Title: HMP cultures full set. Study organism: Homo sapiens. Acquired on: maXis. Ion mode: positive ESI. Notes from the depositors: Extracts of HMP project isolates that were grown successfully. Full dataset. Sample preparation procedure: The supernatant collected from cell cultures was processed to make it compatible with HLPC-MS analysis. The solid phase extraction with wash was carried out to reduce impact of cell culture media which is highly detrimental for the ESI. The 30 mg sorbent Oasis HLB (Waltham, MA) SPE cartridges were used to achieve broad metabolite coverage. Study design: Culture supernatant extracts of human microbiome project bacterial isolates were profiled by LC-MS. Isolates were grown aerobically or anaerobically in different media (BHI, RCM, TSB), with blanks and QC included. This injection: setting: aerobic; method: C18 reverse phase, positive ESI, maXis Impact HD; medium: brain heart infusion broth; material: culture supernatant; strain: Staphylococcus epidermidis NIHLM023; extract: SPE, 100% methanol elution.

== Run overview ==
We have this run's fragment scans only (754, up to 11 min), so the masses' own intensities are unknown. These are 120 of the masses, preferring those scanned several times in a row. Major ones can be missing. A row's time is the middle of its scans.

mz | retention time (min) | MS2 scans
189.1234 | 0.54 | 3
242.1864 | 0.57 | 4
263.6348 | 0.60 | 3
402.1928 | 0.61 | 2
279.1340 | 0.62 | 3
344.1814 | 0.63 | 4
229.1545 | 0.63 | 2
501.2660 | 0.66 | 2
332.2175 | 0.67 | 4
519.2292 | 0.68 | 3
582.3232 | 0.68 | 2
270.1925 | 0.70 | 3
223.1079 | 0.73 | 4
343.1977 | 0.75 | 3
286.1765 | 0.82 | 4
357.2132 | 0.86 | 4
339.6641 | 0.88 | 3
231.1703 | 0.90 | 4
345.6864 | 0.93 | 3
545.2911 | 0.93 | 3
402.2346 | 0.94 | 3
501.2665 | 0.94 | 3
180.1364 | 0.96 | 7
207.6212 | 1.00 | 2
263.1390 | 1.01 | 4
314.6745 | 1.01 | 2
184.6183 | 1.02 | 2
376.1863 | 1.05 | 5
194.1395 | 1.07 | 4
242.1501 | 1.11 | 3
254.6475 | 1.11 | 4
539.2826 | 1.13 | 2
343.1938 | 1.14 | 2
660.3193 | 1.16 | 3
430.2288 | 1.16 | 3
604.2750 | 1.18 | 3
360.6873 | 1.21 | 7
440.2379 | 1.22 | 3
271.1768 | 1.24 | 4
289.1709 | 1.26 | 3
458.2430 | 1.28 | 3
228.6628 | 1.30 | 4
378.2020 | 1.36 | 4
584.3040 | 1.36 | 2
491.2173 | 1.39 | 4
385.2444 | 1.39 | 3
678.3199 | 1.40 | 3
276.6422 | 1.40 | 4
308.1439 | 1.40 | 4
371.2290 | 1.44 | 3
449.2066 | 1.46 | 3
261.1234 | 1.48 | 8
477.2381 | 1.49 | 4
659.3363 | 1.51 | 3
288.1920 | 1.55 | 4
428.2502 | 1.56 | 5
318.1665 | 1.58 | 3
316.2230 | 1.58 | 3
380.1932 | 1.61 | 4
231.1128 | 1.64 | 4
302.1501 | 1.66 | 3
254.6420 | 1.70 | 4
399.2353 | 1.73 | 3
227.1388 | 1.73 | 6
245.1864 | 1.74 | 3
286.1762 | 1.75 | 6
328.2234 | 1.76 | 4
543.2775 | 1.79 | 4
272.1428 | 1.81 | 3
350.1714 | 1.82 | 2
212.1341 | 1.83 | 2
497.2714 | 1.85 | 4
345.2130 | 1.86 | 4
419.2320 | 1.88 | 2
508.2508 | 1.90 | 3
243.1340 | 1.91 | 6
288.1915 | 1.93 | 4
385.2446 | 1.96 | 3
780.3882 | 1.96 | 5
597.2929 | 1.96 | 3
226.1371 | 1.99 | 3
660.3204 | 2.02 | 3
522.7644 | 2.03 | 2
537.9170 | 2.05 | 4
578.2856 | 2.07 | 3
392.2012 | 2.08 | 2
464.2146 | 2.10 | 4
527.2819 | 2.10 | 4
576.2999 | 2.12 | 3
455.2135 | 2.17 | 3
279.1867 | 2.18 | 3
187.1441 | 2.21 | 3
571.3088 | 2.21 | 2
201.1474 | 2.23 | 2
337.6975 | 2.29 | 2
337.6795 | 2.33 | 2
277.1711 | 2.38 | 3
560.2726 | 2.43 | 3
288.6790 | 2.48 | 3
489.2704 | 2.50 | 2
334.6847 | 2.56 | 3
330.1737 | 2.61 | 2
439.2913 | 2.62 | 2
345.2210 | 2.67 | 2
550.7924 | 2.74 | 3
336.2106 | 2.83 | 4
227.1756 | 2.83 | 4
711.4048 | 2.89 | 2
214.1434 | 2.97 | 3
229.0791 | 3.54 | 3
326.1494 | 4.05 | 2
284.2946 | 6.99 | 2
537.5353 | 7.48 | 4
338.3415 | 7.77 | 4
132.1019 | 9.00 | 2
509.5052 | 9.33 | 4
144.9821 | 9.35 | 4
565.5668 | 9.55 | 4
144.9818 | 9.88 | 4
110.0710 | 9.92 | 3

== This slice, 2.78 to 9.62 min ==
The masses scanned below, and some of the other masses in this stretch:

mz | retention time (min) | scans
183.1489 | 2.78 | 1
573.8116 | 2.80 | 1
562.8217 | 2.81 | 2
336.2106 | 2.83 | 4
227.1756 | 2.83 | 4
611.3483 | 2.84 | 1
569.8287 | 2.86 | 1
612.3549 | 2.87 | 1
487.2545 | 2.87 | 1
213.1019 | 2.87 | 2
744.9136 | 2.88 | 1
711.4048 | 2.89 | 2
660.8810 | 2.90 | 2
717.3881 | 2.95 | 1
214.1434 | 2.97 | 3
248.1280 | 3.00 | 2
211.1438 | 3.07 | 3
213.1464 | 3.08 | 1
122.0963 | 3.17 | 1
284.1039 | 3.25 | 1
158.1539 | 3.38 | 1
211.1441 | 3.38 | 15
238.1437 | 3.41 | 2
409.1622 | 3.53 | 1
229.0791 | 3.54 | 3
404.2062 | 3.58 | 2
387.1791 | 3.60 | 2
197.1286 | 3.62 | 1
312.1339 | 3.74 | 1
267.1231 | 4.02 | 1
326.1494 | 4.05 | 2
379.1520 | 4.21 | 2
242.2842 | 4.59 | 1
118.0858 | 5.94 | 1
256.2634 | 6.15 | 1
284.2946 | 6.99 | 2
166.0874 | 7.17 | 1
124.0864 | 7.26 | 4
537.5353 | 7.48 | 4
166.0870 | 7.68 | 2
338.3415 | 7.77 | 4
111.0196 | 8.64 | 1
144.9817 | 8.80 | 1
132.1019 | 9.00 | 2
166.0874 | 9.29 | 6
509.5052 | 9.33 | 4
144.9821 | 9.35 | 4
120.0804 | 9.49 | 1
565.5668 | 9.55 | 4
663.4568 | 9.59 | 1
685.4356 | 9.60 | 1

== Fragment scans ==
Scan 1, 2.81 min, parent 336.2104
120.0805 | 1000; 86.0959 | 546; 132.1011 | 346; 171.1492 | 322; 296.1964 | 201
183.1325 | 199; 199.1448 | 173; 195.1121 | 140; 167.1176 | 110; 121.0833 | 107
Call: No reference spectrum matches. Formula: undetermined. Low-mass fragments fit 86.0959 C5H12N+. Possible markers: 86.0959 (leucine or isoleucine immonium).

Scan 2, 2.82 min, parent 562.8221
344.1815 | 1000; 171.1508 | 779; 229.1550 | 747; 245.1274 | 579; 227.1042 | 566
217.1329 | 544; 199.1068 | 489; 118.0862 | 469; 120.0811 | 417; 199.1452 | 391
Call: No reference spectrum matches. Formula: undetermined. Low-mass fragments fit 118.0862 C5H12NO2+.

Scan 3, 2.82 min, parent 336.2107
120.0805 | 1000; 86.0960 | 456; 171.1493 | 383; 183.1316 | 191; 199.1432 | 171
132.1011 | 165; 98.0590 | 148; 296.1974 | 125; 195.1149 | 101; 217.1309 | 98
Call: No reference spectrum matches. Formula: undetermined. Low-mass fragments fit 86.0960 C5H12N+. Possible markers: 86.0960 (leucine or isoleucine immonium).

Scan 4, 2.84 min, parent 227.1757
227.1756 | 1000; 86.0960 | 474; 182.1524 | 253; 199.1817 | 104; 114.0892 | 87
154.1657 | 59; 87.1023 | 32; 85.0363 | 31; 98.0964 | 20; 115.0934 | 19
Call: C12H23N2O2+; most likely C12H22N2O2 as [M+H]+. No structure assigned. Estimated probability 0.91. Likely class: Carboxylic acids and derivatives. A better scan would help confirm this.
Possible structures for C12H22N2O2 [M+H]+ (probability):
- Cyclo(L-leucyl-leucyl), CC(C)CC1NC(=O)C(CC(C)C)NC1=O: 30%
- Cyclo-(Leu-Ile), CCC(C)C1N=C(O)C(CC(C)C)N=C1O: 9%
- cyclo(L-isoleucyl-isoleucyl), CCC(C)C1NC(=O)C(C(C)CC)NC1=O: 5%
- none of these: 56%
Peak assignments:
- m/z 86.0960 C5H12N+
- m/z 98.0964 C6H12N+
- m/z 182.1524 C11H20NO+
- m/z 227.1756 C12H23N2O2+ precursor

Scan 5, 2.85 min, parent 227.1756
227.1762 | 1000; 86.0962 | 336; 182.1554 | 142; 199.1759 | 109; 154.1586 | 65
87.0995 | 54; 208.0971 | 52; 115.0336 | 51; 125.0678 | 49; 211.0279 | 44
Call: Ion formula C12H23N2O2+; adduct and structure open.

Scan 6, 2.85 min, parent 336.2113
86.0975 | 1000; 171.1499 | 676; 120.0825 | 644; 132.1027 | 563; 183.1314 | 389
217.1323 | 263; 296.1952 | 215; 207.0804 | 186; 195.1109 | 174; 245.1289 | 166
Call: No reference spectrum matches. Formula: undetermined. Low-mass fragments fit 171.1499 C9H19N2O+, 132.1027 C6H14NO2+.

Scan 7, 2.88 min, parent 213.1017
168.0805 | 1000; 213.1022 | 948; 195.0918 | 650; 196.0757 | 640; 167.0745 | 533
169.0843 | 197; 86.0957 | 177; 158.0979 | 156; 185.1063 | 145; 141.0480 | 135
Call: C13H13N2O+; most likely C13H12N2O as [M+H]+. No structure assigned. A better scan would help confirm this. Estimated probability 0.80.
Peak assignments:
- m/z 168.0805 C12H10N+
- m/z 185.1063 C12H13N2+
- m/z 195.0918 C13H11N2+
- m/z 196.0757 C13H10NO+
- m/z 213.1022 C13H13N2O+ precursor

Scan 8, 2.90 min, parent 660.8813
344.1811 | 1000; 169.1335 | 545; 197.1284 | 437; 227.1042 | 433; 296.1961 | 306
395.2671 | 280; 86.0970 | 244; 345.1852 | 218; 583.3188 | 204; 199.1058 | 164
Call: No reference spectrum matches. Formula: undetermined. Low-mass fragments fit 86.0970 C5H12N+. Possible markers: 86.0970 (leucine or isoleucine immonium).

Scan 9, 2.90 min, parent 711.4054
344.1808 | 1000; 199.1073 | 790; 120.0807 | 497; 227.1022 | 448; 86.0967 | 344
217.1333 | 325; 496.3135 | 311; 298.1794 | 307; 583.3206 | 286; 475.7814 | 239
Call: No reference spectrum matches. Formula: undetermined. Low-mass fragments fit 86.0967 C5H12N+. Possible markers: 86.0967 (leucine or isoleucine immonium).

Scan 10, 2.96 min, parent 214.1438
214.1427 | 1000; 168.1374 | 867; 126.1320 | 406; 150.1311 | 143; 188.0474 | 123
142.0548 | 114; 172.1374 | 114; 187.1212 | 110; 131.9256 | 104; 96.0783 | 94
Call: C11H20NO3+; most likely C11H19NO3 as [M+H]+. No structure assigned.

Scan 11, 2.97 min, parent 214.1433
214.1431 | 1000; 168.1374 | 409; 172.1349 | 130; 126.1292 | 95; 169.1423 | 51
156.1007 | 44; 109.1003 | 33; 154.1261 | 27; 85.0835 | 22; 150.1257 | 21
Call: C11H20NO3+; most likely C11H19NO3 as [M+H]+. No structure assigned. Estimated probability 0.91. Likely class: Carboxylic acids and derivatives. A better scan would help confirm this.
Possible structures for C11H19NO3 [M+H]+ (probability):
- 4-methyl-2-[[(Z)-4-oxopent-2-en-2-yl]amino]pentanoic acid, CC(=O)C=C(C)NC(CC(C)C)C(=O)O: 14%
- CCC(C)C(NC(C)=CC(C)=O)C(=O)O (in silico): 8%
- none of these: 78%
Peak assignments:
- m/z 109.1003 C8H13+
- m/z 156.1007 C8H14NO2+
- m/z 168.1374 C10H18NO+
- m/z 214.1431 C11H20NO3+ precursor

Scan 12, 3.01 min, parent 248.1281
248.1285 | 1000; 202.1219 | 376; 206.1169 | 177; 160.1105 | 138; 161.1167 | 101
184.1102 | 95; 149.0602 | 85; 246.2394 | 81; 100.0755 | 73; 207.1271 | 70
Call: C14H18NO3+; most likely C14H17NO3 as [M+H]+. No structure assigned. Estimated probability 0.89.
Peak assignments:
- m/z 100.0755 C5H10NO+
- m/z 149.0602 C9H9O2+
- m/z 160.1105 C11H14N+
- m/z 184.1102 C13H14N+
- m/z 202.1219 C13H16NO+
- m/z 206.1169 C12H16NO2+
- m/z 248.1285 C14H18NO3+ precursor

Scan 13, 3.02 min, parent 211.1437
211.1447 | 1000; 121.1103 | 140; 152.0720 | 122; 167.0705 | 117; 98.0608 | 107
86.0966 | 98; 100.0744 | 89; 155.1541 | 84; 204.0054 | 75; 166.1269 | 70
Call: C11H19N2O2+; most likely C11H18N2O2 as [M+H]+. No structure assigned.

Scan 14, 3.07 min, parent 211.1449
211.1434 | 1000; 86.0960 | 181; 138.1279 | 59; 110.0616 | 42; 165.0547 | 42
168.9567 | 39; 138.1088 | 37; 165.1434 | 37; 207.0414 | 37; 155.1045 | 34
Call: C11H19N2O2+; most likely C11H18N2O2 as [M+H]+. No structure assigned.

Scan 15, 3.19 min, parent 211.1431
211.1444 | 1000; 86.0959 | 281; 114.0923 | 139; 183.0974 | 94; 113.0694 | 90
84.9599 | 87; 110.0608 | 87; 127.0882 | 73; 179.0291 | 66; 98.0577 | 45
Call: C11H19N2O2+; most likely C11H18N2O2 as [M+H]+. No structure assigned.

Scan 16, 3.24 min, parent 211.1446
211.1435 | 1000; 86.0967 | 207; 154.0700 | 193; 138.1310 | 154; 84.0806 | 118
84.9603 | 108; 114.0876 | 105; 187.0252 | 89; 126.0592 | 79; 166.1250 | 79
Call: Tentatively Cyclo(proline-leucine), CC(C)CC1NC(=O)C2CCCN2C1=O or a related isomer (C11H18N2O2, [M+H]+).

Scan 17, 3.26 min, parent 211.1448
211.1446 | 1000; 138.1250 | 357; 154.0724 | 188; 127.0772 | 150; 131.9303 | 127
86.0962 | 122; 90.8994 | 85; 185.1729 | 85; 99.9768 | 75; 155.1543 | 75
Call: Ion formula probably C11H19N2O2+.

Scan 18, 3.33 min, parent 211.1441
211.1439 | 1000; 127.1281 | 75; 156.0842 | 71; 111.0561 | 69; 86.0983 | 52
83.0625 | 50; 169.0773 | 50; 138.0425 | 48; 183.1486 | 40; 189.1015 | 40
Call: Ion formula C11H19N2O2+; adduct and structure open. A better scan would help confirm this.

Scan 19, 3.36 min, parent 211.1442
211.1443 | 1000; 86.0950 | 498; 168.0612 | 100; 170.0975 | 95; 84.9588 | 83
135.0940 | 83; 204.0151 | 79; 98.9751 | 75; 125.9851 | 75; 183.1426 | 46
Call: C11H19N2O2+; most likely C11H18N2O2 as [M+H]+. No structure assigned.

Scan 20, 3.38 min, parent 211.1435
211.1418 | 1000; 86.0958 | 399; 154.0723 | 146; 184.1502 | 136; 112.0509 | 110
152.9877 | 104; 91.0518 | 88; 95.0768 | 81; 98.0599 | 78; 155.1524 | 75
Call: C11H19N2O2+; most likely C11H18N2O2 as [M+H]+. No structure assigned. Estimated probability 0.88. Likely class: Carboxylic acids and derivatives.
Possible structures for C11H18N2O2 [M+H]+ (probability):
- Cyclo(proline-leucine), CC(C)CC1NC(=O)C2CCCN2C1=O: 22%
- CCCCC1NC(=O)C2CCCN2C1=O: 3%
- none of these: 75%
Peak assignments:
- m/z 86.0958 C5H12N+
- m/z 98.0599 C5H8NO+
- m/z 154.0723 C7H10N2O2+•
- m/z 211.1418 C11H19N2O2+ precursor

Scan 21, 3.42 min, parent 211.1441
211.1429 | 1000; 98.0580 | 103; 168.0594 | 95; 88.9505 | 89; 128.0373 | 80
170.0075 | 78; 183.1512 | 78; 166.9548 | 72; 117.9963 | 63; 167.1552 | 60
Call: C11H19N2O2+; most likely C11H18N2O2 as [M+H]+. No structure assigned.

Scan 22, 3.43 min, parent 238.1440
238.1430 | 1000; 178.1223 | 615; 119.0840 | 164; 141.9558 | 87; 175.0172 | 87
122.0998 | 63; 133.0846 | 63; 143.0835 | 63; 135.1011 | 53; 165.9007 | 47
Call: C13H20NO3+; most likely C13H19NO3 as [M+H]+. No structure assigned. Estimated probability 0.73.
Possible structures for C13H19NO3 [M+H]+ (probability):
- COC(=O)C1CCC2C(C1)C(=O)C1CCCN12: 11%
- none of these: 89%
Peak assignments:
- m/z 119.0840 C9H11+
- m/z 135.1011 C6H15O3+
- m/z 178.1223 C11H16NO+
- m/z 238.1430 C13H20NO3+ precursor

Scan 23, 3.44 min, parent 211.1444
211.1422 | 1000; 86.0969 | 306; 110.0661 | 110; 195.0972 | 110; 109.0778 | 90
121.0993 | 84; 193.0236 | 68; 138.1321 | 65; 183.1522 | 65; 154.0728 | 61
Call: C11H19N2O2+; most likely C11H18N2O2 as [M+H]+. No structure assigned.

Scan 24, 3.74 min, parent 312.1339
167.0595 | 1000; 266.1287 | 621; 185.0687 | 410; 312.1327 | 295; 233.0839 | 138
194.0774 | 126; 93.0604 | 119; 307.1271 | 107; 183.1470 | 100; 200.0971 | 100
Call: C17H18N3O3+; most likely C17H17N3O3 as [M+H]+. No structure assigned. Estimated probability 0.98.
Possible structures for C17H17N3O3 [M+H]+ (probability):
- CC(C)C(NC(=O)c1cc2c(cn1)[nH]c1ccccc12)C(=O)O: 12%
- none of these: 88%
Peak assignments:
- m/z 167.0595 C11H7N2+
- m/z 233.0839 C16H11NO+•
- m/z 266.1287 C16H16N3O+
- m/z 312.1327 C17H18N3O3+ precursor

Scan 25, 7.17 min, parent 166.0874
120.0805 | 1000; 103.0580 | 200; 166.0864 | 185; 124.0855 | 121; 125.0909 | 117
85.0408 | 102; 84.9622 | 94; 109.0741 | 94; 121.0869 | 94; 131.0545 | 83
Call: C9H12NO2+; most likely C9H11NO2 as [M+H]+. No structure assigned. Estimated probability 0.93.
Possible structures for C9H11NO2 [M+H]+ (probability):
- Phenylalanine, NC(Cc1ccccc1)C(=O)O: 34%
- none of these: 66%

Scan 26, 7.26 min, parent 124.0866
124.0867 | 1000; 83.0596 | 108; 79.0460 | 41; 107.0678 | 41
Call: Ion formula C6H10N3+; adduct and structure open. Estimated probability 0.99.
Peak assignments:
- m/z 83.0596 C4H7N2+
- m/z 124.0867 C6H10N3+ precursor

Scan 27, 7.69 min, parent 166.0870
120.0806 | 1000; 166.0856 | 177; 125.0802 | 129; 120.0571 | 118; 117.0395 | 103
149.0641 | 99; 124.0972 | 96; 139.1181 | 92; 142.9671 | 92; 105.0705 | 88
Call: C9H12NO2+; most likely C9H11NO2 as [M+H]+. No structure assigned. Estimated probability 0.95.
Possible structures for C9H8O2 [M+NH4]+ (probability):
- Cinnamic acid, O=C(O)C=Cc1ccccc1: 17%
- none of these: 83%
Peak assignments:
- m/z 105.0705 C8H9+
- m/z 120.0571 C8H8O+•
- m/z 166.0856 C9H12NO2+ precursor

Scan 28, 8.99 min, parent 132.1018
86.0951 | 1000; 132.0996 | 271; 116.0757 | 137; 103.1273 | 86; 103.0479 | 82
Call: C6H14NO2+; most likely C6H13NO2 as [M+H]+. No structure assigned. Estimated probability 0.98. Likely class: Carboxylic acids and derivatives.
Peak assignments:
- m/z 86.0951 C5H12N+

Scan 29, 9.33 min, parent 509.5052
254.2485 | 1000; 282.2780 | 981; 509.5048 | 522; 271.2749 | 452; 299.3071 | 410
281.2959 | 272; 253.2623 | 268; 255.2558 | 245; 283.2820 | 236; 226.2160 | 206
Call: C32H65N2O2+; most likely C32H64N2O2 as [M+H]+. No structure assigned. Estimated probability 0.94. Likely class: Fatty Acyls.
Possible structures for C32H64N2O2 [M+H]+ (probability):
- N-[2-(tetradecanoylamino)ethyl]hexadecanamide, CCCCCCCCCCCCCCCC(=O)NCCNC(=O)CCCCCCCCCCCCC: 50%
- none of these: 50%
Peak assignments:
- m/z 226.2160 C14H28NO+
- m/z 253.2623 C16H33N2+
- m/z 254.2485 C16H32NO+
- m/z 271.2749 C16H35N2O+
- m/z 281.2959 C18H37N2+
- m/z 282.2780 C18H36NO+
- m/z 299.3071 C18H39N2O+
- m/z 509.5048 C32H65N2O2+ precursor

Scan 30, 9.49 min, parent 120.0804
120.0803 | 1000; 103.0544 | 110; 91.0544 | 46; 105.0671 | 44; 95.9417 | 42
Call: Ion formula C8H10N+; adduct and structure open. Estimated probability 1.00.
Peak assignments:
- m/z 91.0544 C7H7+
- m/z 103.0544 C8H7+

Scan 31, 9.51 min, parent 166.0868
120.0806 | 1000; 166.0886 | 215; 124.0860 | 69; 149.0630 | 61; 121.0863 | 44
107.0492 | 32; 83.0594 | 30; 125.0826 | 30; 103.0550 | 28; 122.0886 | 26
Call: Phenylalanine, C9H11NO2, [M+H]+, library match (level 2). SMILES C(=O)(O)C(N)Cc1ccccc1. Compound class: Organic acids and derivatives / Carboxylic acids and derivatives.
Peak assignments:
- m/z 103.0550 C8H7+
- m/z 107.0492 C7H7O+

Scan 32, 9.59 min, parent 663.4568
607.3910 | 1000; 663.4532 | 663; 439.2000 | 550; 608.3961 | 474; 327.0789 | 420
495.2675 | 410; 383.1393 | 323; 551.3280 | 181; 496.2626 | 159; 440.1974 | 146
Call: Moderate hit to Tris(2,4-di-tert-butylphenyl)phosphate, O(c1ccc(C(C)(C)C)cc1C(C)(C)C)P(=O)(Oc1ccc(C(C)(C)C)cc1C(C)(C)C)Oc1ccc(C(C)(C)C)cc1C(C)(C)C; C42H63O4P as [M+H]+. The formula is firmer than the structure. Compound class: Organic acids and derivatives > Organic phosphoric acids and derivatives.
Peak assignments:
- m/z 383.1393 C22H24O4P+
- m/z 439.2000 C26H32O4P+
- m/z 495.2675 C30H40O4P+
- m/z 551.3280 C34H48O4P+
- m/z 607.3910 C38H56O4P+
- m/z 663.4532 C42H64O4P+ precursor

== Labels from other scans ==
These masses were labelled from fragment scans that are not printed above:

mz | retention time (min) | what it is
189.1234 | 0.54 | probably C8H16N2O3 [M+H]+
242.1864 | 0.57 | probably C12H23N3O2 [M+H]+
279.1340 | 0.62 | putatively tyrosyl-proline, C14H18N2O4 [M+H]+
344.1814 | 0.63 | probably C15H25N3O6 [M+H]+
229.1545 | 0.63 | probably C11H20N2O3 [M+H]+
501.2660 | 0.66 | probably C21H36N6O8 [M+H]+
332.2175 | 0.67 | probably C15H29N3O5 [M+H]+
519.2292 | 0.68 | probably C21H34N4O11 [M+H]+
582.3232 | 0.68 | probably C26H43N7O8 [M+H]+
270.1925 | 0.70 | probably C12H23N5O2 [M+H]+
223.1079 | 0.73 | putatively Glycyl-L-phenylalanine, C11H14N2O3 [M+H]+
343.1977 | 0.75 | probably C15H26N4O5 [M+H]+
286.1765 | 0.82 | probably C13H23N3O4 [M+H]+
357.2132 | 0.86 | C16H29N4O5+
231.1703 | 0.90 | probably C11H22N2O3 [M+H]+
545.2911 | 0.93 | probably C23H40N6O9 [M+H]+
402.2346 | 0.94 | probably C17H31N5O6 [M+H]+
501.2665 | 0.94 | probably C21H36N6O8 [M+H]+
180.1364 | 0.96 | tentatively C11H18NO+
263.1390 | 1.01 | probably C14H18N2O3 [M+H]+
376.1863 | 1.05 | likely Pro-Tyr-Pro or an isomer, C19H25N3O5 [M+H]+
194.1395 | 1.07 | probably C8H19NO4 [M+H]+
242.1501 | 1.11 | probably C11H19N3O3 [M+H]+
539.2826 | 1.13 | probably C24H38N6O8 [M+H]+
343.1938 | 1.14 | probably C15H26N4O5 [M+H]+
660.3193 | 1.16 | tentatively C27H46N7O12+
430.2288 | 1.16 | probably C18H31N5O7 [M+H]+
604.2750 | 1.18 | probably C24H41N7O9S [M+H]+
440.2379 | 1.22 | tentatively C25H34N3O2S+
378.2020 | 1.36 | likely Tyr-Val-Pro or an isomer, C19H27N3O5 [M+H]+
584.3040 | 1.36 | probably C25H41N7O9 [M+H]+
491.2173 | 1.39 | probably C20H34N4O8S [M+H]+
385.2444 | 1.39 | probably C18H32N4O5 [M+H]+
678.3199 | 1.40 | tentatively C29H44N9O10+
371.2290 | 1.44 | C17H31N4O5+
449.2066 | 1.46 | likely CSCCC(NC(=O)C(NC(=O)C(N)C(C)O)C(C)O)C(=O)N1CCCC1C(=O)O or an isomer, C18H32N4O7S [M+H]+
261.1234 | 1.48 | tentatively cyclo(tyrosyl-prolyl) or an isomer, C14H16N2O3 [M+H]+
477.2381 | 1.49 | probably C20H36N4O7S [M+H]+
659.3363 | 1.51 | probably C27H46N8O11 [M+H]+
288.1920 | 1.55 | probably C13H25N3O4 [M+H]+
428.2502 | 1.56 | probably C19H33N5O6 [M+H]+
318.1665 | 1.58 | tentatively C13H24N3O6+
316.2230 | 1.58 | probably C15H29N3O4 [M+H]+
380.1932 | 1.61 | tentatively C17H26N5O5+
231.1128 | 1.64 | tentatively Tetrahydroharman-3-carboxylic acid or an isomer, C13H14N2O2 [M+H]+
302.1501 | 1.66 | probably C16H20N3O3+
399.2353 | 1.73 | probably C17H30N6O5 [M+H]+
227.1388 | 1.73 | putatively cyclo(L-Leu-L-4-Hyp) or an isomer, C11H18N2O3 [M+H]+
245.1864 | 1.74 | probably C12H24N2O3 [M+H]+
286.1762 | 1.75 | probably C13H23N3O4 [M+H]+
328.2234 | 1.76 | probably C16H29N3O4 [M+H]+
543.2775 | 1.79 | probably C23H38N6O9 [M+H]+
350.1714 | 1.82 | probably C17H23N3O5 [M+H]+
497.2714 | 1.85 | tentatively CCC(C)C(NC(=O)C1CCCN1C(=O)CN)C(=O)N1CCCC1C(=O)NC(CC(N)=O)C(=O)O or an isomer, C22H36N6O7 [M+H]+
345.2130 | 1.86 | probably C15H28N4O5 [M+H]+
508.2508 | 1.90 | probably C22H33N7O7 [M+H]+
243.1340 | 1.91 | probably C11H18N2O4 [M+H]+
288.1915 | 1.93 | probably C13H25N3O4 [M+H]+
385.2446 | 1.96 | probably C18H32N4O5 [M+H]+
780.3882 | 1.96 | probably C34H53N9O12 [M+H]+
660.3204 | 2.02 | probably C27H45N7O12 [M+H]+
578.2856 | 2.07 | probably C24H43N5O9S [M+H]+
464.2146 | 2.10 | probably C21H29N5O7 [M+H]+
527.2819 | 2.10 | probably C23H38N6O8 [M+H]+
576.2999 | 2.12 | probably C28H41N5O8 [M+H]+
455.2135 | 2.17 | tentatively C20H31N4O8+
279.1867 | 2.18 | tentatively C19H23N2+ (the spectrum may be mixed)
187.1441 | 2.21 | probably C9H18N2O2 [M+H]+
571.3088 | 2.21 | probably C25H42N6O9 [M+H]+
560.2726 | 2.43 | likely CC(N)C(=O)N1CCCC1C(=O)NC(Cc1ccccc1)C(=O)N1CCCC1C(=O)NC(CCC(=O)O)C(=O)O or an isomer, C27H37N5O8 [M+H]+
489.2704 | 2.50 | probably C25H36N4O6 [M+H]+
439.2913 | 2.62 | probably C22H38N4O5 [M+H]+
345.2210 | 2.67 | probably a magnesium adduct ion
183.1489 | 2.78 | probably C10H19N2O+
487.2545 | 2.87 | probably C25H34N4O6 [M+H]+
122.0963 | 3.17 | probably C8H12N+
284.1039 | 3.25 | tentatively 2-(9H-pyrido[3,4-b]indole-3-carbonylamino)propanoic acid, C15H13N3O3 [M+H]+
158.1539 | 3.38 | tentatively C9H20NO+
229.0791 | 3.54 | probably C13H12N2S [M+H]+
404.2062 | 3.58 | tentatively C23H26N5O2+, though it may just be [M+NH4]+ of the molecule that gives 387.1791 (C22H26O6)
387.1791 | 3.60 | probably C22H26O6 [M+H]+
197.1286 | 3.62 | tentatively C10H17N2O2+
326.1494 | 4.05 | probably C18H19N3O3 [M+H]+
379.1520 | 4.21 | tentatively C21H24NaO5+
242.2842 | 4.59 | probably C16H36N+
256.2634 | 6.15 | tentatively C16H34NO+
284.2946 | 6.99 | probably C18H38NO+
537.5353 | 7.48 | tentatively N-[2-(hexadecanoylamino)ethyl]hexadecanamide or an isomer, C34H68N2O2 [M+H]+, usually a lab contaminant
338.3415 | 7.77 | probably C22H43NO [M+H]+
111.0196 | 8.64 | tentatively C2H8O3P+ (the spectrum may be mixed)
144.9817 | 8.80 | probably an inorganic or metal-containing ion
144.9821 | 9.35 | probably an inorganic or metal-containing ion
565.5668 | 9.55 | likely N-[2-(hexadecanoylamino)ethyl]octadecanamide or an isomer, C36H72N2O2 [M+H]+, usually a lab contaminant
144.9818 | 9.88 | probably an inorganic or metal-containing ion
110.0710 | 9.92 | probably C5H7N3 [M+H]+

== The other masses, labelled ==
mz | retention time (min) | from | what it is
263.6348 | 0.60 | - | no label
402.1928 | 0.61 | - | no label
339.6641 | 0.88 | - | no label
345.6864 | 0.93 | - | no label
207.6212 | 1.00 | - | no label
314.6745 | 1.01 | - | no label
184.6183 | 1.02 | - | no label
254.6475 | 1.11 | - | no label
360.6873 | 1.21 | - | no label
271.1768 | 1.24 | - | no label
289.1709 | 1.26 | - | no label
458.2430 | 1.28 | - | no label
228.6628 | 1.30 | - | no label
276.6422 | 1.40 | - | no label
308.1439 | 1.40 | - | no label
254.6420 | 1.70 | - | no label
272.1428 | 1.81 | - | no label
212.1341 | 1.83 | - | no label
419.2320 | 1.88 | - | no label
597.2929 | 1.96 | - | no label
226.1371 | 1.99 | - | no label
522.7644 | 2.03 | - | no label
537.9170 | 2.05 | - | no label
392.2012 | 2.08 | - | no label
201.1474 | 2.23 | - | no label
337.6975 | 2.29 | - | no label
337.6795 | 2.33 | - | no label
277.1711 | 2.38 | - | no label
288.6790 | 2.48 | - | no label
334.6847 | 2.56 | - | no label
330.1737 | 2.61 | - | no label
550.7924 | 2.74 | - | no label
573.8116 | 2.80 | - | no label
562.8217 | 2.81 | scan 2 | no label
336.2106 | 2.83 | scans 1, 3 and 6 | no label
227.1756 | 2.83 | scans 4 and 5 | probably C12H22N2O2 [M+H]+
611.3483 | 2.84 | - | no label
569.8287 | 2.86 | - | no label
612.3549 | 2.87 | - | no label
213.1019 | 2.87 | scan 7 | probably C13H12N2O [M+H]+
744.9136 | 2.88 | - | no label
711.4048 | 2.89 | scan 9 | no label
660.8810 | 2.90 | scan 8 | no label
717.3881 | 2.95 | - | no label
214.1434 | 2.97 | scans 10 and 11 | probably C11H19NO3 [M+H]+
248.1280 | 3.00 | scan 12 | probably C14H17NO3 [M+H]+
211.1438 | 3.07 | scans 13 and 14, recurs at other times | probably C11H18N2O2 [M+H]+ (perhaps background, or a peak's tail)
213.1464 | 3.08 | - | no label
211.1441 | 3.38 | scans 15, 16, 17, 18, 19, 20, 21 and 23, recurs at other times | tentatively Cyclo(proline-leucine) or an isomer, C11H18N2O2 [M+H]+ (perhaps background, or a peak's tail)
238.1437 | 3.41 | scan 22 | probably C13H19NO3 [M+H]+
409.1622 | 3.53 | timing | probably [M+Na]+ of the molecule that gives 387.1791 (C22H26O6)
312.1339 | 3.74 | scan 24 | probably C17H17N3O3 [M+H]+
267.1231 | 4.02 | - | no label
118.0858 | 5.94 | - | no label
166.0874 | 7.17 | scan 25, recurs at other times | probably C9H11NO2 [M+H]+ (perhaps background, or a peak's tail)
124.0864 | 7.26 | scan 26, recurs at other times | C6H10N3+ (perhaps background, or a peak's tail)
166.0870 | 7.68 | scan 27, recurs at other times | probably C9H11NO2 [M+H]+ (perhaps background, or a peak's tail)
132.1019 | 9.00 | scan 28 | probably C6H13NO2 [M+H]+
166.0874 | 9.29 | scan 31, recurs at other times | putatively Phenylalanine, C9H11NO2 [M+H]+ (perhaps background, or a peak's tail)
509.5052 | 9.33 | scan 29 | probably C32H64N2O2 [M+H]+
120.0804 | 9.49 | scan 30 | C8H10N+
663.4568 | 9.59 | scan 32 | tentatively Tris(2,4-di-tert-butylphenyl)phosphate or an isomer, C42H63O4P [M+H]+, usually a lab contaminant
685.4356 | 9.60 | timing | probably [M+Na]+ of the molecule that gives 663.4568 (tentatively Tris(2,4-di-tert-butylphenyl)phosphate or an isomer), usually a lab contaminant

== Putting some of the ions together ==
- At 3.60 min, 2 masses probably come from one molecule, C22H26O6: 387.1791 [M+H]+ and 409.1622 [M+Na]+.
- At 9.59 min, 2 masses probably come from one molecule, tentatively Tris(2,4-di-tert-butylphenyl)phosphate or an isomer (C42H63O4P), usually a lab contaminant: 663.4568 [M+H]+ and 685.4356 [M+Na]+.